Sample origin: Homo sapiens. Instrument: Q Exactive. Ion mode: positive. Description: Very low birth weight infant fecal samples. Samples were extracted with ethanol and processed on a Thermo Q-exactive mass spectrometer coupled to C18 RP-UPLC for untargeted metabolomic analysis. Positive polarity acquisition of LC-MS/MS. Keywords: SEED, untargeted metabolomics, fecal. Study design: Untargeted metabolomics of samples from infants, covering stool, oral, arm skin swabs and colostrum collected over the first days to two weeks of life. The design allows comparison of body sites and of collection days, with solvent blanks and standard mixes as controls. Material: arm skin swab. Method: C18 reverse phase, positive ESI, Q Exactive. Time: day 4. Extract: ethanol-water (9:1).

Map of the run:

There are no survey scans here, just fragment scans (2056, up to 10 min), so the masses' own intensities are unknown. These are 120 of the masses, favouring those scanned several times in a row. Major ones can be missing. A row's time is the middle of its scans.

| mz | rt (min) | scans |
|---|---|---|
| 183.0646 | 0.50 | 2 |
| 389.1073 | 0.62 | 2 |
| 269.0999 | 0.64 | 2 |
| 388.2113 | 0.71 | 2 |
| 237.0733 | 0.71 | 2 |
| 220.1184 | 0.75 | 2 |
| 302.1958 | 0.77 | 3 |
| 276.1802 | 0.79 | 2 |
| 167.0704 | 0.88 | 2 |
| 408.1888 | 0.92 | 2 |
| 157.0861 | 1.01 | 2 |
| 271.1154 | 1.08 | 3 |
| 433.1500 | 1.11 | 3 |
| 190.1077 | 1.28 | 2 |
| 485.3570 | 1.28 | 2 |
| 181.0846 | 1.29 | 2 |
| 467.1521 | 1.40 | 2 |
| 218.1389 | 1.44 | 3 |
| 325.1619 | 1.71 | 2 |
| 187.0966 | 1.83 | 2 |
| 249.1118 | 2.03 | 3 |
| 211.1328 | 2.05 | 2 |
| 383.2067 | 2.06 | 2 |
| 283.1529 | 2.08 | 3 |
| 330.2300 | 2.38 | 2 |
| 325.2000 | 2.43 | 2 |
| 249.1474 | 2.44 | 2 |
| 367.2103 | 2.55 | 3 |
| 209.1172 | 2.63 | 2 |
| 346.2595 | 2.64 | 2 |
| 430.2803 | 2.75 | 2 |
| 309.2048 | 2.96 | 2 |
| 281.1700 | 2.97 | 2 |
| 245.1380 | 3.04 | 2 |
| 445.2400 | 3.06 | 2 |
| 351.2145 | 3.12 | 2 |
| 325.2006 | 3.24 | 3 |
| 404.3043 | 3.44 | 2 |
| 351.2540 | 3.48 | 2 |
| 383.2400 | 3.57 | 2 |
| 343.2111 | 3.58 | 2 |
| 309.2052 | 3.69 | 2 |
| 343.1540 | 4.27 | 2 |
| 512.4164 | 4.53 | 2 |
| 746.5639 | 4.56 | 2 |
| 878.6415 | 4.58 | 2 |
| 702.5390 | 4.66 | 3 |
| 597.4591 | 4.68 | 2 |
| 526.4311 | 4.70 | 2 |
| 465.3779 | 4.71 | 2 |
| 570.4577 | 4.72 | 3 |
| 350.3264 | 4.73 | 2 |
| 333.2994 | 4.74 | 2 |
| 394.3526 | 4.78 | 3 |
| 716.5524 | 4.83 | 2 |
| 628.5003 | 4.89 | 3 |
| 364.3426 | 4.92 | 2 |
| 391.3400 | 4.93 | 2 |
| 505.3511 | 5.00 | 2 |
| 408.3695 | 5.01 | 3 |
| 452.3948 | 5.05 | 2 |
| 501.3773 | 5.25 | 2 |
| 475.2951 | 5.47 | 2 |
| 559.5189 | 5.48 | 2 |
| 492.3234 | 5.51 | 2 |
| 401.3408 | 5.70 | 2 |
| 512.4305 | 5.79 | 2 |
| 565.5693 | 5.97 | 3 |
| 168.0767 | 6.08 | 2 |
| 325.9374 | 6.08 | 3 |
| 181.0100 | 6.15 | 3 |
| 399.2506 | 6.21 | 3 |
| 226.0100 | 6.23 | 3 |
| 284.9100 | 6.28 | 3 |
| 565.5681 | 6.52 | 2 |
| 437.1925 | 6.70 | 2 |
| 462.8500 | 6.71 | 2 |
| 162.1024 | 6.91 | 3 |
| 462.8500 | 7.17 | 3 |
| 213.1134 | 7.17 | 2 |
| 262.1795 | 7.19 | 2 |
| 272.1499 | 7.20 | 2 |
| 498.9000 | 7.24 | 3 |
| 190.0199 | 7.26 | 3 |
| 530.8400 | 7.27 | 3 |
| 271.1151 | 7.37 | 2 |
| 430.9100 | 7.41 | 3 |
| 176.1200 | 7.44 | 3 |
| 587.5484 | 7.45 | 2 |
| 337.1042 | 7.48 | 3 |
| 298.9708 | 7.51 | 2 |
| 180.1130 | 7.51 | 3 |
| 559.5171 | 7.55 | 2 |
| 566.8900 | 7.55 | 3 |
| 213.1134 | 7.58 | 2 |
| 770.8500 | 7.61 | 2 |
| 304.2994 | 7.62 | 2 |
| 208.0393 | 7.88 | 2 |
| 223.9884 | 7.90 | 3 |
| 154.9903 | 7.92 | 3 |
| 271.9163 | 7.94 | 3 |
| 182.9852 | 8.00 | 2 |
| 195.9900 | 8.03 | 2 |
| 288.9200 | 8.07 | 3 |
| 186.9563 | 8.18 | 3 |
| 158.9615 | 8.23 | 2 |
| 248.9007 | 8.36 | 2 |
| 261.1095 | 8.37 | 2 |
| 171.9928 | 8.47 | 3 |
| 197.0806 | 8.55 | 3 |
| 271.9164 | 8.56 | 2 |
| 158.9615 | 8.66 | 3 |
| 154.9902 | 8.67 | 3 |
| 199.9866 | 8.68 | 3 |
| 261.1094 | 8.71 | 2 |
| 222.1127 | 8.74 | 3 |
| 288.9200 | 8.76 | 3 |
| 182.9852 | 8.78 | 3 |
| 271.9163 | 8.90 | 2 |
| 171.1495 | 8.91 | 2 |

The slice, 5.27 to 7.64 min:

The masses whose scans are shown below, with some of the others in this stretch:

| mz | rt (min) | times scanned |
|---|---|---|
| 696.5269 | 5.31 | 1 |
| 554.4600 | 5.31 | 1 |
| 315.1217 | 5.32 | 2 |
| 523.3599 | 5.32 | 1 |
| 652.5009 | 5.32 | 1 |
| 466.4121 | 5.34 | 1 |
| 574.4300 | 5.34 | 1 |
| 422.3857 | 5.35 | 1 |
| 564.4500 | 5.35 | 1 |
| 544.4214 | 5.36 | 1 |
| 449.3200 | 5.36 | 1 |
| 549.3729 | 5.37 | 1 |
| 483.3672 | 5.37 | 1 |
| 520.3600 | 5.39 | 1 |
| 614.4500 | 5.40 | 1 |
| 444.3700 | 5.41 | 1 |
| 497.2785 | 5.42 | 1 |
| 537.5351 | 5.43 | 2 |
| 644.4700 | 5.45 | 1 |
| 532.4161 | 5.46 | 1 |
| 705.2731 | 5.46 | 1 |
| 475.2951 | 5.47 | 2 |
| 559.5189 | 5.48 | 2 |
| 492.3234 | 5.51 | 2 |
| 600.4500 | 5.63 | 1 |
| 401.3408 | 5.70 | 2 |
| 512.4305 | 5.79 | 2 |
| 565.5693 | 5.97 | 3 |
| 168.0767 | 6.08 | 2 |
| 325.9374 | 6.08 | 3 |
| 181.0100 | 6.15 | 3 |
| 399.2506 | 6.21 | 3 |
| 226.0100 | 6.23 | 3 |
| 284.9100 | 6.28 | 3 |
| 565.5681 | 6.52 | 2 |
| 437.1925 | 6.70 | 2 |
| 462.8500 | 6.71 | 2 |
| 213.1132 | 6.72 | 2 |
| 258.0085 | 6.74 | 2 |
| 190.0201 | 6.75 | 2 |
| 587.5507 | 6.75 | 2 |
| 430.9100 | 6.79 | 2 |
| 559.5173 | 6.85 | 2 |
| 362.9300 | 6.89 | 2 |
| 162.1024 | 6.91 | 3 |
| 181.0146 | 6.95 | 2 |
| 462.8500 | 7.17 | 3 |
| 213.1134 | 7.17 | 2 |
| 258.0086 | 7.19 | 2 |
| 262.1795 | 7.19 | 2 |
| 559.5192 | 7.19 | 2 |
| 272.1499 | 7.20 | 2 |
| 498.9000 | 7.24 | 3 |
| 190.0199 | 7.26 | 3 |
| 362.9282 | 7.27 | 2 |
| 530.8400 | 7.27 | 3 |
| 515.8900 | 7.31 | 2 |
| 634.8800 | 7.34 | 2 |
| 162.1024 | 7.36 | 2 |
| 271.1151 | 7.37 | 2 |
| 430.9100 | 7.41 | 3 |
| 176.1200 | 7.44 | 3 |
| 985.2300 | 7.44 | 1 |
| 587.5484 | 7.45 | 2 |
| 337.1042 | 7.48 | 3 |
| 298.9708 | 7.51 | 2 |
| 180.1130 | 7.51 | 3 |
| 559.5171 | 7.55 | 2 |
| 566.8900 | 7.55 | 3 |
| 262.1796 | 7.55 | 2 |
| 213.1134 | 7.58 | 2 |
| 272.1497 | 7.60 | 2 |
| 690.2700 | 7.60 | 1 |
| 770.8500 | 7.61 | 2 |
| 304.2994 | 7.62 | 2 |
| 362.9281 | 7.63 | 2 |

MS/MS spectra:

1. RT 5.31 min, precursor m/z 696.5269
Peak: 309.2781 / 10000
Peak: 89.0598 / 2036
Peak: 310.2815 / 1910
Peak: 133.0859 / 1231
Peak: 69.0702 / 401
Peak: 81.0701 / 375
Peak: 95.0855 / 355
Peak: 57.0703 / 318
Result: Tentatively CCCCCCCCC=CCCCCCCCC(=O)OCCOCCOCCOCCOCCOCCOCCOCCOCCO or a related isomer (C36H70O11, [M+NH4]+). (p = 0.65). Class: Fatty Acyls.
Assigned peaks: 309.2781: C20H37O2+ | 133.0859: C6H13O3+ | 89.0598: C4H9O2+ | 69.0702: C5H9+

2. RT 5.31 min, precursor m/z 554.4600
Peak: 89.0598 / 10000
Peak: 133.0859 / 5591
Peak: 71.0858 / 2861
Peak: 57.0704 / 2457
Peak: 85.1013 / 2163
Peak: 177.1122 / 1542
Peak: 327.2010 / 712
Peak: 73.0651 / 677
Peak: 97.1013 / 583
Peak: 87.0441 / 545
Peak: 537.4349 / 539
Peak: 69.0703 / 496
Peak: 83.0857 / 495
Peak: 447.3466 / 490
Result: Tentatively CCCCCCCCCCCCCCCOCCOCCOCCOCCOCCOCCOCCO or a related isomer (C29H60O8, [M+NH4]+). (p = 0.52).
Ranked candidates for C29H60O8 [M+NH4]+: 38% CCCCCCCCCCCCCCCOCCOCCOCCOCCOCCOCCOCCO | 62% none of these
Assigned peaks: 537.4349: C29H61O8+ | 327.2010: C14H31O8+ | 97.1013: C7H13+ | 87.0441: C4H7O2+ | 85.1013: C6H13+ | 83.0857: C6H11+ | 73.0651: C4H9O+ | 71.0858: C5H11+ | 69.0703: C5H9+ | 57.0704: C4H9+

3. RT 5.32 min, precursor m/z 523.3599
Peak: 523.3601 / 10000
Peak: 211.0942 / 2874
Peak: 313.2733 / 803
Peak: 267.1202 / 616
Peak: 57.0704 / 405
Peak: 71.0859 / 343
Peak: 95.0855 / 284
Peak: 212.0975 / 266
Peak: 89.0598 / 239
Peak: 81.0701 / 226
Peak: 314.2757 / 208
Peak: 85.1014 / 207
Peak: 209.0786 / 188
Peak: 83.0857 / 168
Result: Ion formula probably C28H52NaO7+.
Assigned peaks: 523.3601: C28H52NaO7+ precursor | 313.2733: C19H37O3+ | 267.1202: C12H20NaO5+ | 211.0942: C9H16NaO4+ | 209.0786: C9H14NaO4+ | 95.0855: C7H11+ | 85.1014: C6H13+ | 83.0857: C6H11+ | 81.0701: C6H9+ | 71.0859: C5H11+ | 57.0704: C4H9+

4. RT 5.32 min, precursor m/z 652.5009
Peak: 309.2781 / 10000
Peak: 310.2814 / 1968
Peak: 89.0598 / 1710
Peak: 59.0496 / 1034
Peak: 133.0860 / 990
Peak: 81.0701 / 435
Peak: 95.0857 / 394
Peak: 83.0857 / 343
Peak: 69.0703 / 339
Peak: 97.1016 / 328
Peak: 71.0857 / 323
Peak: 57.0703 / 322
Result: Tentatively CCCCCCCCC=CCCCCCCCC(=O)OCCOCCOCCOCCOCCOCCOCCOCCO or a related isomer (C34H66O10, [M+NH4]+). (p = 0.58). Class: Fatty Acyls.
Assigned peaks: 309.2781: C20H37O2+ | 81.0701: C6H9+ | 59.0496: C3H7O+

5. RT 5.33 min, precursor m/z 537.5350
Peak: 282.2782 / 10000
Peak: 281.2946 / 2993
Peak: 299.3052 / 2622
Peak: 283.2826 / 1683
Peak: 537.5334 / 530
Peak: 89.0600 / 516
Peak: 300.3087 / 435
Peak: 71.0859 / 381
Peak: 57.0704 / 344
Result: Likely N-[2-(hexadecanoylamino)ethyl]hexadecanamide, CCCCCCCCCCCCCCCC(=O)NCCNC(=O)CCCCCCCCCCCCCCC or a close isomer (C34H68N2O2, [M+H]+). (p = 0.71).
Assigned peaks: 537.5334: C34H69N2O2+ precursor | 299.3052: C18H39N2O+ | 282.2782: C18H36NO+ | 281.2946: C18H37N2+

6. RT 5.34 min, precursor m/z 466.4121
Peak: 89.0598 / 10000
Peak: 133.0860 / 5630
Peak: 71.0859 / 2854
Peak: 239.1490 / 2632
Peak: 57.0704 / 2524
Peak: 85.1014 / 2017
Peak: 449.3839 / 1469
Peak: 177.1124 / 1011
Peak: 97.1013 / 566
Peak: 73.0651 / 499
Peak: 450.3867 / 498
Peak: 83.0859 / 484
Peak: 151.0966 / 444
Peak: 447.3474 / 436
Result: Tentatively CCCCCCCCCCCCCCCOCCOCCOCCOCCOCCO or a related isomer (C25H52O6, [M+NH4]+). (p = 0.56).
Assigned peaks: 449.3839: C25H53O6+ | 239.1490: C10H23O6+ | 151.0966: C6H15O4+ | 97.1013: C7H13+ | 85.1014: C6H13+ | 83.0859: C6H11+ | 73.0651: C4H9O+ | 71.0859: C5H11+ | 57.0704: C4H9+

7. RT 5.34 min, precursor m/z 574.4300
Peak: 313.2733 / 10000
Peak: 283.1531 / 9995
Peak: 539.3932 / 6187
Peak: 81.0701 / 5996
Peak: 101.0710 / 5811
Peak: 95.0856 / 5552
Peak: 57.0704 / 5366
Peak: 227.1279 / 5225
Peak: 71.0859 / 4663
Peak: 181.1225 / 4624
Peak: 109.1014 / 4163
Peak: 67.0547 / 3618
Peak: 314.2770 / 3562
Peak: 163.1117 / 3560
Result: Ion formula probably C31H60NO8+.
Assigned peaks: 539.3932: C31H55O7+ | 313.2733: C19H37O3+ | 283.1531: C15H23O5+ | 227.1279: C12H19O4+ | 181.1225: C11H17O2+ | 163.1117: C11H15O+ | 109.1014: C8H13+ | 95.0856: C7H11+ | 81.0701: C6H9+ | 71.0859: C5H11+ | 67.0547: C5H7+ | 57.0704: C4H9+

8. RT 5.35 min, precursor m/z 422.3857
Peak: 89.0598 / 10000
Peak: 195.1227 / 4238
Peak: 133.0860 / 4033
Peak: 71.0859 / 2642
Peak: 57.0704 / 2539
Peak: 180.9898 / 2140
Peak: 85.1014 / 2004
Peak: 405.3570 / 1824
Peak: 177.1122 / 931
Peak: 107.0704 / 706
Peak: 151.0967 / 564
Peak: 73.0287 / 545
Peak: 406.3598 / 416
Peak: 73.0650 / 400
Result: Tentatively 2-[2-[2-(2-pentadecoxyethoxy)ethoxy]ethoxy]ethanol, CCCCCCCCCCCCCCCOCCOCCOCCOCCO or a related isomer (C23H48O5, [M+NH4]+). (p = 0.69). Class: Organooxygen compounds.
Assigned peaks: 405.3570: C23H49O5+ | 195.1227: C8H19O5+ | 151.0967: C6H15O4+ | 107.0704: C4H11O3+ | 85.1014: C6H13+ | 73.0650: C4H9O+ | 73.0287: C3H5O2+ | 71.0859: C5H11+ | 57.0704: C4H9+

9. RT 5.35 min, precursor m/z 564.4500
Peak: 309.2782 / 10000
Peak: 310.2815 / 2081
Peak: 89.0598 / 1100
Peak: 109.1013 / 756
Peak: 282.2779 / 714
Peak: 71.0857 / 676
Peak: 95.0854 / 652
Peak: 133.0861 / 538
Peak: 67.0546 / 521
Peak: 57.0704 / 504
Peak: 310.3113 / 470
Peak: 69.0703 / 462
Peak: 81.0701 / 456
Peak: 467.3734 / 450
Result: Tentatively CCCCCCCCC=CCCCCCCCC(=O)OCCOCCOCCOCCOCCOCCO or a related isomer (C30H58O8, [M+NH4]+). (p = 0.67).
Assigned peaks: 467.3734: C28H51O5+ | 310.3113: C20H40NO+ | 309.2782: C20H37O2+ | 282.2779: C18H36NO+ | 109.1013: C8H13+ | 95.0854: C7H11+ | 81.0701: C6H9+ | 71.0857: C5H11+ | 69.0703: C5H9+ | 67.0546: C5H7+ | 57.0704: C4H9+

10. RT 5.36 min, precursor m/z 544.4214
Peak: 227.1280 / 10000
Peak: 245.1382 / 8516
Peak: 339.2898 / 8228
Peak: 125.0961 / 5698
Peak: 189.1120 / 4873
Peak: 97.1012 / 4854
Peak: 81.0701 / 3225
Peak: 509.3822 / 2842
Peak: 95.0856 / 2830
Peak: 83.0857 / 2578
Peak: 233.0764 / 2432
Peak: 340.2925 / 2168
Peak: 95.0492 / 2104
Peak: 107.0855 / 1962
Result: Ion formula probably C30H58NO7+.
Assigned peaks: 509.3822: C30H53O6+ | 339.2898: C21H39O3+ | 245.1382: C12H21O5+ | 227.1280: C12H19O4+ | 189.1120: C9H17O4+ | 107.0855: C8H11+ | 97.1012: C7H13+ | 95.0856: C7H11+ | 95.0492: C6H7O+ | 83.0857: C6H11+ | 81.0701: C6H9+

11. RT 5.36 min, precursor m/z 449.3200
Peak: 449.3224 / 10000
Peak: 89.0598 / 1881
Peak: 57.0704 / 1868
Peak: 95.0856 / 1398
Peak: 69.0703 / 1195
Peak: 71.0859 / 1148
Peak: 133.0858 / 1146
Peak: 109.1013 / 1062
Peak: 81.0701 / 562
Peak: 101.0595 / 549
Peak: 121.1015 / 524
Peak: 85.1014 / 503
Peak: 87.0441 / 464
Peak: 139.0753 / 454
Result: Appears at about the same time as scan 8, and together they fit one molecule, C23H48O5, as [M+NH4]+ there and [M+2Na-H]+ here. Going by this scan only: Ion C25H46NaO5+, likely [M+Na]+ of C25H46O5; structure open. (p = 0.75).
Assigned peaks: 449.3224: C25H46NaO5+ precursor | 139.0753: C8H11O2+ | 109.1013: C8H13+ | 101.0595: C5H9O2+ | 95.0856: C7H11+ | 87.0441: C4H7O2+ | 85.1014: C6H13+ | 81.0701: C6H9+ | 71.0859: C5H11+ | 69.0703: C5H9+ | 57.0704: C4H9+

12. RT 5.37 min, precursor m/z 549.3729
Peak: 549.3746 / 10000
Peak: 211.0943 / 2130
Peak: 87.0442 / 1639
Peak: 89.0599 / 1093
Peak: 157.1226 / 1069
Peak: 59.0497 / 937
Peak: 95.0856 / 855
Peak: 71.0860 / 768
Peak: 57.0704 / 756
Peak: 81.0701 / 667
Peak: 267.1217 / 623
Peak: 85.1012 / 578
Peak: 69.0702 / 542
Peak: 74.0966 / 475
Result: Ion formula probably C30H54NaO7+.
Assigned peaks: 549.3746: C30H54NaO7+ precursor | 211.0943: C9H16NaO4+ | 157.1226: C9H17O2+ | 95.0856: C7H11+ | 87.0442: C4H7O2+ | 85.1012: C6H13+ | 81.0701: C6H9+ | 71.0860: C5H11+ | 69.0702: C5H9+ | 59.0497: C3H7O+ | 57.0704: C4H9+

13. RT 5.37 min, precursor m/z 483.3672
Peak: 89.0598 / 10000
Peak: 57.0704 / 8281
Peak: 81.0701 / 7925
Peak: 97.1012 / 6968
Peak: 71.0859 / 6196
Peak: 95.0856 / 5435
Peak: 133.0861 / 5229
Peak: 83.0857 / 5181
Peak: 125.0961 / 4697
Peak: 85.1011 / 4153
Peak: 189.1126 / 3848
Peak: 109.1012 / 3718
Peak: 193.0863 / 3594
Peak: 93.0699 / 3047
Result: Formula candidates: C28H51O6+ 0.73. If right, neutral C28H50O6, [M+H]+. Under C28H51O6+: assigned ions: 193.0863 C11H13O3+, 189.1126 C9H17O4+, 109.1012 C8H13+, 97.1012 C7H13+, 95.0856 C7H11+, 93.0699 C7H9+, 85.1011 C6H13+, 83.0857 C6H11+, 81.0701 C6H9+, 71.0859 C5H11+, 57.0704 C4H9+. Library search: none.

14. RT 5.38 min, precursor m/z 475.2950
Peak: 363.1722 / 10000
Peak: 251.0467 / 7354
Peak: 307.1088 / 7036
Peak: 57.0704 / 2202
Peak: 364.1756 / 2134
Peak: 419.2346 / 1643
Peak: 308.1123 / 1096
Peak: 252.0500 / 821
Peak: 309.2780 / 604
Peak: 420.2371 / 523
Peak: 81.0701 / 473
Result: Ion C28H44O4P+, likely [M+H]+ of C28H43O4P; structure open. (p = 0.89).
Assigned peaks: 419.2346: C24H36O4P+ | 363.1722: C20H28O4P+ | 307.1088: C16H20O4P+ | 251.0467: C12H12O4P+ | 81.0701: C6H9+ | 57.0704: C4H9+

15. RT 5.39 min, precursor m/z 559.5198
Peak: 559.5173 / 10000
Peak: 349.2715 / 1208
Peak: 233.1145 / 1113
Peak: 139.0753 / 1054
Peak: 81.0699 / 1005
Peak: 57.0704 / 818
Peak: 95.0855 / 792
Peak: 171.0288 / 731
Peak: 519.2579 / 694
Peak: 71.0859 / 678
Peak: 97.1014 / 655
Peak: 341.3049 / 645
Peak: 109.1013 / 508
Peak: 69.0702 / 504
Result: Low-mass fragments fit 109.1013 C8H13+, 97.1014 C7H13+, 95.0855 C7H11+, 81.0699 C6H9+, 71.0859 C5H11+, 69.0702 C5H9+, 57.0704 C4H9+. No formula scored well. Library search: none.

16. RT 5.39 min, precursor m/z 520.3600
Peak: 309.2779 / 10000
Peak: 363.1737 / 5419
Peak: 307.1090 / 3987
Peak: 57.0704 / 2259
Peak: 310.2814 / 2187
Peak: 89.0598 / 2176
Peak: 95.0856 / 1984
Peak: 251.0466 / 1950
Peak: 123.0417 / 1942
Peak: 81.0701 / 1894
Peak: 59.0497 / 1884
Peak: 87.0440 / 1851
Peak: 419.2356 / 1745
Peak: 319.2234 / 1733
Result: Low-mass fragments fit 95.0856 C7H11+, 89.0598 C4H9O2+, 87.0440 C4H7O2+, 81.0701 C6H9+, 59.0497 C3H7O+, 57.0704 C4H9+. Possible markers: 89.0598 (polyethylene glycol unit). No formula scored well. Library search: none.

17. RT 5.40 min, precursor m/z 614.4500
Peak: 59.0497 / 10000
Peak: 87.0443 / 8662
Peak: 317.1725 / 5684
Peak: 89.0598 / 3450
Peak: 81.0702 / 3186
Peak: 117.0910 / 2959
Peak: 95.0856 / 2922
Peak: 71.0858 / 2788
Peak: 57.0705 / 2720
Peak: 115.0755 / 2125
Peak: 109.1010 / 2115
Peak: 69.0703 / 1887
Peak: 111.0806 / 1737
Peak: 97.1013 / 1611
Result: Low-mass fragments fit 109.1010 C8H13+, 97.1013 C7H13+, 95.0856 C7H11+, 89.0598 C4H9O2+, 87.0443 C4H7O2+, 81.0702 C6H9+, 71.0858 C5H11+, 69.0703 C5H9+, 59.0497 C3H7O+, 57.0705 C4H9+. Possible markers: 89.0598 (polyethylene glycol unit). No formula scored well. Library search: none.

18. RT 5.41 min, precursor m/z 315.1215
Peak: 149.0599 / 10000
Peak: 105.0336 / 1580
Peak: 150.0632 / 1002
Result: [M+H]+ of C18H18O5, probably Diethylene glycol dibenzoate, O=C(OCCOCCOC(=O)c1ccccc1)c1ccccc1. (p = 0.84).
Ranked candidates for C18H18O5 [M+H]+: 84% Diethylene glycol dibenzoate, O=C(OCCOCCOC(=O)c1ccccc1)c1ccccc1 | 16% none of these
Assigned peaks: 149.0599: C9H9O2+ (*CCOC(=O)c1ccccc1) | 105.0336: C7H5O+ benzoyl

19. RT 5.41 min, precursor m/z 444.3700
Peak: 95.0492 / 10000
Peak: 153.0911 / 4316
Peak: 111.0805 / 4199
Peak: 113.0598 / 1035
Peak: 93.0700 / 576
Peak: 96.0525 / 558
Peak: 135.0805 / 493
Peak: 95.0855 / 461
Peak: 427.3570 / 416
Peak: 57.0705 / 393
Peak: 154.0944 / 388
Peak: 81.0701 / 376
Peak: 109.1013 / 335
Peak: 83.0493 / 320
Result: Ion formula probably C25H50NO5+. (p = 0.69).
Assigned peaks: 153.0911: C9H13O2+ | 135.0805: C9H11O+ | 113.0598: C6H9O2+ | 111.0805: C7H11O+ | 95.0855: C7H11+ | 95.0492: C6H7O+ | 93.0700: C7H9+

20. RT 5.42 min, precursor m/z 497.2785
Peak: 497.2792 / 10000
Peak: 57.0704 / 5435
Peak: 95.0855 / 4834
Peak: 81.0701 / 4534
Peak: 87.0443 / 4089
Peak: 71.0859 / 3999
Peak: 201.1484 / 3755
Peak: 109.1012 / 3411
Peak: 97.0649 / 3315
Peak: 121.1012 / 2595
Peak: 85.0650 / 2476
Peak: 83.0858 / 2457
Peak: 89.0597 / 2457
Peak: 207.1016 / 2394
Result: Elutes with scan 14, and the two masses fit one molecule, C28H43O4P, as [M+H]+ there and [M+Na]+ here. [M+Na]+ of C28H43O4P; best candidate, uncertain: bis(2,4-ditert-butylphenyl) hydrogen phosphate, CC(C)(C)c1ccc(OP(=O)(O)Oc2ccc(C(C)(C)C)cc2C(C)(C)C)c(C(C)(C)C)c1. Another ion of the same compound would help confirm this. (p = 0.57).
Assigned peaks: 497.2792: C28H43NaO4P+ precursor | 109.1012: C8H13+ | 97.0649: C6H9O+ | 95.0855: C7H11+ | 85.0650: C5H9O+ | 83.0858: C6H11+ | 81.0701: C6H9+ | 71.0859: C5H11+ | 57.0704: C4H9+

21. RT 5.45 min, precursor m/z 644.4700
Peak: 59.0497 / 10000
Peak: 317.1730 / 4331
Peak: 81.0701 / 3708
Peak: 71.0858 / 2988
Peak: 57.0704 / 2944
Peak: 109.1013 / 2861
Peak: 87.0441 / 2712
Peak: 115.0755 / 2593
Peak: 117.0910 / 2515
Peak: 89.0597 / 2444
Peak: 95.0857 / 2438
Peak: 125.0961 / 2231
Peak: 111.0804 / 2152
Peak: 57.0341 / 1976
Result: Low-mass fragments fit 109.1013 C8H13+, 95.0857 C7H11+, 89.0597 C4H9O2+, 87.0441 C4H7O2+, 81.0701 C6H9+, 71.0858 C5H11+, 59.0497 C3H7O+, 57.0704 C4H9+, 57.0341 C3H5O+. Possible markers: 89.0597 (polyethylene glycol unit). Formula candidates: C35H66NO9+ 0.22. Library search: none.

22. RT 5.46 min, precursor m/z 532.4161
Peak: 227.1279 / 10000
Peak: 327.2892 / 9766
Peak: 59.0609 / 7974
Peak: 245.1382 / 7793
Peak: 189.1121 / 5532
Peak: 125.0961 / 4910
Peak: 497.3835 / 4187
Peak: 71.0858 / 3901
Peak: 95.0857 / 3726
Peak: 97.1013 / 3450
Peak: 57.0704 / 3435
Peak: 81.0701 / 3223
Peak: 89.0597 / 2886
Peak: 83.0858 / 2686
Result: Ion formula probably C29H58NO7+.
Assigned peaks: 497.3835: C29H53O6+ | 327.2892: C20H39O3+ | 245.1382: C12H21O5+ | 227.1279: C12H19O4+ | 189.1121: C9H17O4+ | 97.1013: C7H13+ | 95.0857: C7H11+ | 83.0858: C6H11+ | 81.0701: C6H9+ | 71.0858: C5H11+ | 57.0704: C4H9+

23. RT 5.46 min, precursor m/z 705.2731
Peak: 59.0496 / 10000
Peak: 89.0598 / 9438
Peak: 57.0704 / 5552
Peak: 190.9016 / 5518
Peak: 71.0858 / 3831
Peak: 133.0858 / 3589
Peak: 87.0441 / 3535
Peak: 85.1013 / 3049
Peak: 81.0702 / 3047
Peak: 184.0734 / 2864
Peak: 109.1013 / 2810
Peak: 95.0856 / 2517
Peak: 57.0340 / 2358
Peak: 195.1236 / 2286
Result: Low-mass fragments fit 109.1013 C8H13+, 95.0856 C7H11+, 89.0598 C4H9O2+, 87.0441 C4H7O2+, 85.1013 C6H13+, 81.0702 C6H9+, 71.0858 C5H11+, 59.0496 C3H7O+, 57.0704 C4H9+, 57.0340 C3H5O+. Possible markers: 89.0598 (polyethylene glycol unit). Formula candidates: C35H45O15+ 0.29. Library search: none.

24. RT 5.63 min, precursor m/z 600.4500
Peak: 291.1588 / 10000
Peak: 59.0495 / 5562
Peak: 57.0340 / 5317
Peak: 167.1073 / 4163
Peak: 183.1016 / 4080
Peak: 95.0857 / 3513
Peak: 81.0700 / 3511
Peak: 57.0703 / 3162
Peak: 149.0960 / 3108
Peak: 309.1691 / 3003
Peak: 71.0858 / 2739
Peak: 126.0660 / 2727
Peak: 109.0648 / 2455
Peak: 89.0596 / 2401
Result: Ion C33H62NO8+, likely [M+NH4]+ of C33H58O8; structure open. (p = 0.96).
Assigned peaks: 309.1691: C17H25O5+ | 291.1588: C17H23O4+ | 183.1016: C10H15O3+ | 167.1073: C10H15O2+ | 149.0960: C10H13O+ | 109.0648: C7H9O+ | 95.0857: C7H11+ | 81.0700: C6H9+ | 71.0858: C5H11+ | 59.0495: C3H7O+ | 57.0703: C4H9+ | 57.0340: C3H5O+

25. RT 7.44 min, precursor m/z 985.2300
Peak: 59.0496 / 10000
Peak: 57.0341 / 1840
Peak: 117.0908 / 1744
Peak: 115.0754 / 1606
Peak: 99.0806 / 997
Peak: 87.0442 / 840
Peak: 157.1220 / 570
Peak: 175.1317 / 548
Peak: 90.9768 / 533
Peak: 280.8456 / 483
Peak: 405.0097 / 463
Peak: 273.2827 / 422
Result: Low-mass fragments fit 87.0442 C4H7O2+, 59.0496 C3H7O+, 57.0341 C3H5O+. No formula scored well. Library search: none.

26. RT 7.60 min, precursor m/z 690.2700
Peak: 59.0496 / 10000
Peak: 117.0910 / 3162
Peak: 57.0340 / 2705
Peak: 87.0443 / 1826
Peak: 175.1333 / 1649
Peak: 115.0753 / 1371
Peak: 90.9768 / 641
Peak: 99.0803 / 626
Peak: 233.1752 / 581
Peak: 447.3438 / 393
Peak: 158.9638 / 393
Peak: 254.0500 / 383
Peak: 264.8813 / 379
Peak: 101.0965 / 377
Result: Low-mass fragments fit 87.0443 C4H7O2+, 59.0496 C3H7O+, 57.0340 C3H5O+. No formula scored well. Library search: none.

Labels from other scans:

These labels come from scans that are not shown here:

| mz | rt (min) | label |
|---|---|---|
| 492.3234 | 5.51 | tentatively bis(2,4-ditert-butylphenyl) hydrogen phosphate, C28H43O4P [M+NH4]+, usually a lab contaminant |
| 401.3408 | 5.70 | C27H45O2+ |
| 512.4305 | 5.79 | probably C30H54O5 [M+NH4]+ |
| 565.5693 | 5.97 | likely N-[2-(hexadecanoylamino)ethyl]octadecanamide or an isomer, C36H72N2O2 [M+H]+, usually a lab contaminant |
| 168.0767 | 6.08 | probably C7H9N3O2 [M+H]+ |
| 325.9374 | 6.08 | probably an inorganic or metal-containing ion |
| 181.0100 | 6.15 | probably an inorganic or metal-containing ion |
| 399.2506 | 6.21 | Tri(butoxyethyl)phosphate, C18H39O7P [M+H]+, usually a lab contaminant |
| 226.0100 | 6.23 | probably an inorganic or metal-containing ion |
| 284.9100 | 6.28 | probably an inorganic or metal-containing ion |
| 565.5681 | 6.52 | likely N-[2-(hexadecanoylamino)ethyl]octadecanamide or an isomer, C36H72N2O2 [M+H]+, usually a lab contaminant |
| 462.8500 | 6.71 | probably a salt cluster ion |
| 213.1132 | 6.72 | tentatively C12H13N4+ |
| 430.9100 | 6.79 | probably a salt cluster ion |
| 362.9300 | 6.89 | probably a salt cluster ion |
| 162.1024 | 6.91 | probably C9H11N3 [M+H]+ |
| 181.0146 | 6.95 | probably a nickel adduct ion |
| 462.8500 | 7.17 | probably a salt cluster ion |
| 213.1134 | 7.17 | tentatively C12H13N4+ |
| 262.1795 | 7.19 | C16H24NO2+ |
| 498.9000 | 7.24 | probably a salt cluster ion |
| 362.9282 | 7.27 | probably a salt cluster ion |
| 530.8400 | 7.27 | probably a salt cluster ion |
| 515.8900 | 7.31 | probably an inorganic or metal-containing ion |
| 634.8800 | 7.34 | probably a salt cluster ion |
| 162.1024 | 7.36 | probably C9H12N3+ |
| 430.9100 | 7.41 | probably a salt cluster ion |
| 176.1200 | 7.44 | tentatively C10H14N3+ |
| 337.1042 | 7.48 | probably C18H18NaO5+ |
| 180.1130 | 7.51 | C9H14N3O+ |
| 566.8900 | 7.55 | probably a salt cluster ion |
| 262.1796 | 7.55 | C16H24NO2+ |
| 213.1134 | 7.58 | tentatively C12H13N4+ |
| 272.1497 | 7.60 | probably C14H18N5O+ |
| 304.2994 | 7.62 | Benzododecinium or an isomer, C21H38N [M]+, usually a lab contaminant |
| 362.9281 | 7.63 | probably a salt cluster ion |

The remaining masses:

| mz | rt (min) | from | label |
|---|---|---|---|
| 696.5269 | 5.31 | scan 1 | tentatively CCCCCCCCC=CCCCCCCCC(=O)OCCOCCOCCOCCOCCOCCOCCOCCOCCO or an isomer, C36H70O11 [M+NH4]+, usually a lab contaminant |
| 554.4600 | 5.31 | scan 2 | tentatively CCCCCCCCCCCCCCCOCCOCCOCCOCCOCCOCCOCCO or an isomer, C29H60O8 [M+NH4]+, usually a lab contaminant |
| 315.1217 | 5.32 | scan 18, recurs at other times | likely Diethylene glycol dibenzoate, C18H18O5 [M+H]+, usually a lab contaminant (perhaps background, or a peak's tail) |
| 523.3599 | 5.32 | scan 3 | tentatively C28H52NaO7+ |
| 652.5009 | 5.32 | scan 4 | tentatively CCCCCCCCC=CCCCCCCCC(=O)OCCOCCOCCOCCOCCOCCOCCOCCO or an isomer, C34H66O10 [M+NH4]+, usually a lab contaminant |
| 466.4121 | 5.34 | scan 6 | tentatively CCCCCCCCCCCCCCCOCCOCCOCCOCCOCCO or an isomer, C25H52O6 [M+NH4]+, usually a lab contaminant |
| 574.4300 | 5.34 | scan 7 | tentatively C31H60NO8+ |
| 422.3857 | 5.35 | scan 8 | tentatively 2-[2-[2-(2-pentadecoxyethoxy)ethoxy]ethoxy]ethanol or an isomer, C23H48O5 [M+NH4]+, usually a lab contaminant |
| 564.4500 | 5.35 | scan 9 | tentatively CCCCCCCCC=CCCCCCCCC(=O)OCCOCCOCCOCCOCCOCCO or an isomer, C30H58O8 [M+NH4]+, usually a lab contaminant |
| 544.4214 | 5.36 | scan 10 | tentatively C30H58NO7+ |
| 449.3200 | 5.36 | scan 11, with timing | probably C25H46O5 [M+Na]+, though it may just be [M+2Na-H]+ of the molecule that gives 422.3857 (C23H48O5), usually a lab contaminant |
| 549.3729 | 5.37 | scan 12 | tentatively C30H54NaO7+ |
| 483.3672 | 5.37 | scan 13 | no label |
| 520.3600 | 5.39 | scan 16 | no label |
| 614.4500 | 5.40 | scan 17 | no label |
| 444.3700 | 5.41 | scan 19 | tentatively C25H50NO5+ |
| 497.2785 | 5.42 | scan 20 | tentatively bis(2,4-ditert-butylphenyl) hydrogen phosphate, C28H43O4P [M+Na]+, usually a lab contaminant |
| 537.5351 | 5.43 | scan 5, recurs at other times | likely N-[2-(hexadecanoylamino)ethyl]hexadecanamide or an isomer, C34H68N2O2 [M+H]+, usually a lab contaminant (perhaps background, or a peak's tail) |
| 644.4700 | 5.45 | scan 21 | no label |
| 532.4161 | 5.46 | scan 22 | tentatively C29H58NO7+ |
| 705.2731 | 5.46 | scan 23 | no label |
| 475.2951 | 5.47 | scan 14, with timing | probably [M+H]+ of the molecule that gives 497.2785 (C28H43O4P), usually a lab contaminant |
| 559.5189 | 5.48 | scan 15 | no label |
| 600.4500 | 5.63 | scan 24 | probably C33H58O8 [M+NH4]+ |
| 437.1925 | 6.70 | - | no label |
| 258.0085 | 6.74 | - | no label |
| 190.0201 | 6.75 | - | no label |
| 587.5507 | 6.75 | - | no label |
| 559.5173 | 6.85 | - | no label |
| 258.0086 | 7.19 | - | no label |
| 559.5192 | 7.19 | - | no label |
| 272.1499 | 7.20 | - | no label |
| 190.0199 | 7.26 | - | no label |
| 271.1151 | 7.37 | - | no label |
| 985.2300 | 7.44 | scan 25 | no label |
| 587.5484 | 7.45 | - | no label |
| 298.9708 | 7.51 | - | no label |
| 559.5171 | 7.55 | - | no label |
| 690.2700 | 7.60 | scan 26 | no label |
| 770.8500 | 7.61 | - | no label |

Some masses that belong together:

- At 5.42 min, 2 masses probably come from one molecule, tentatively bis(2,4-ditert-butylphenyl) hydrogen phosphate (C28H43O4P), usually a lab contaminant: 497.2785 [M+Na]+ and 475.2951 [M+H]+.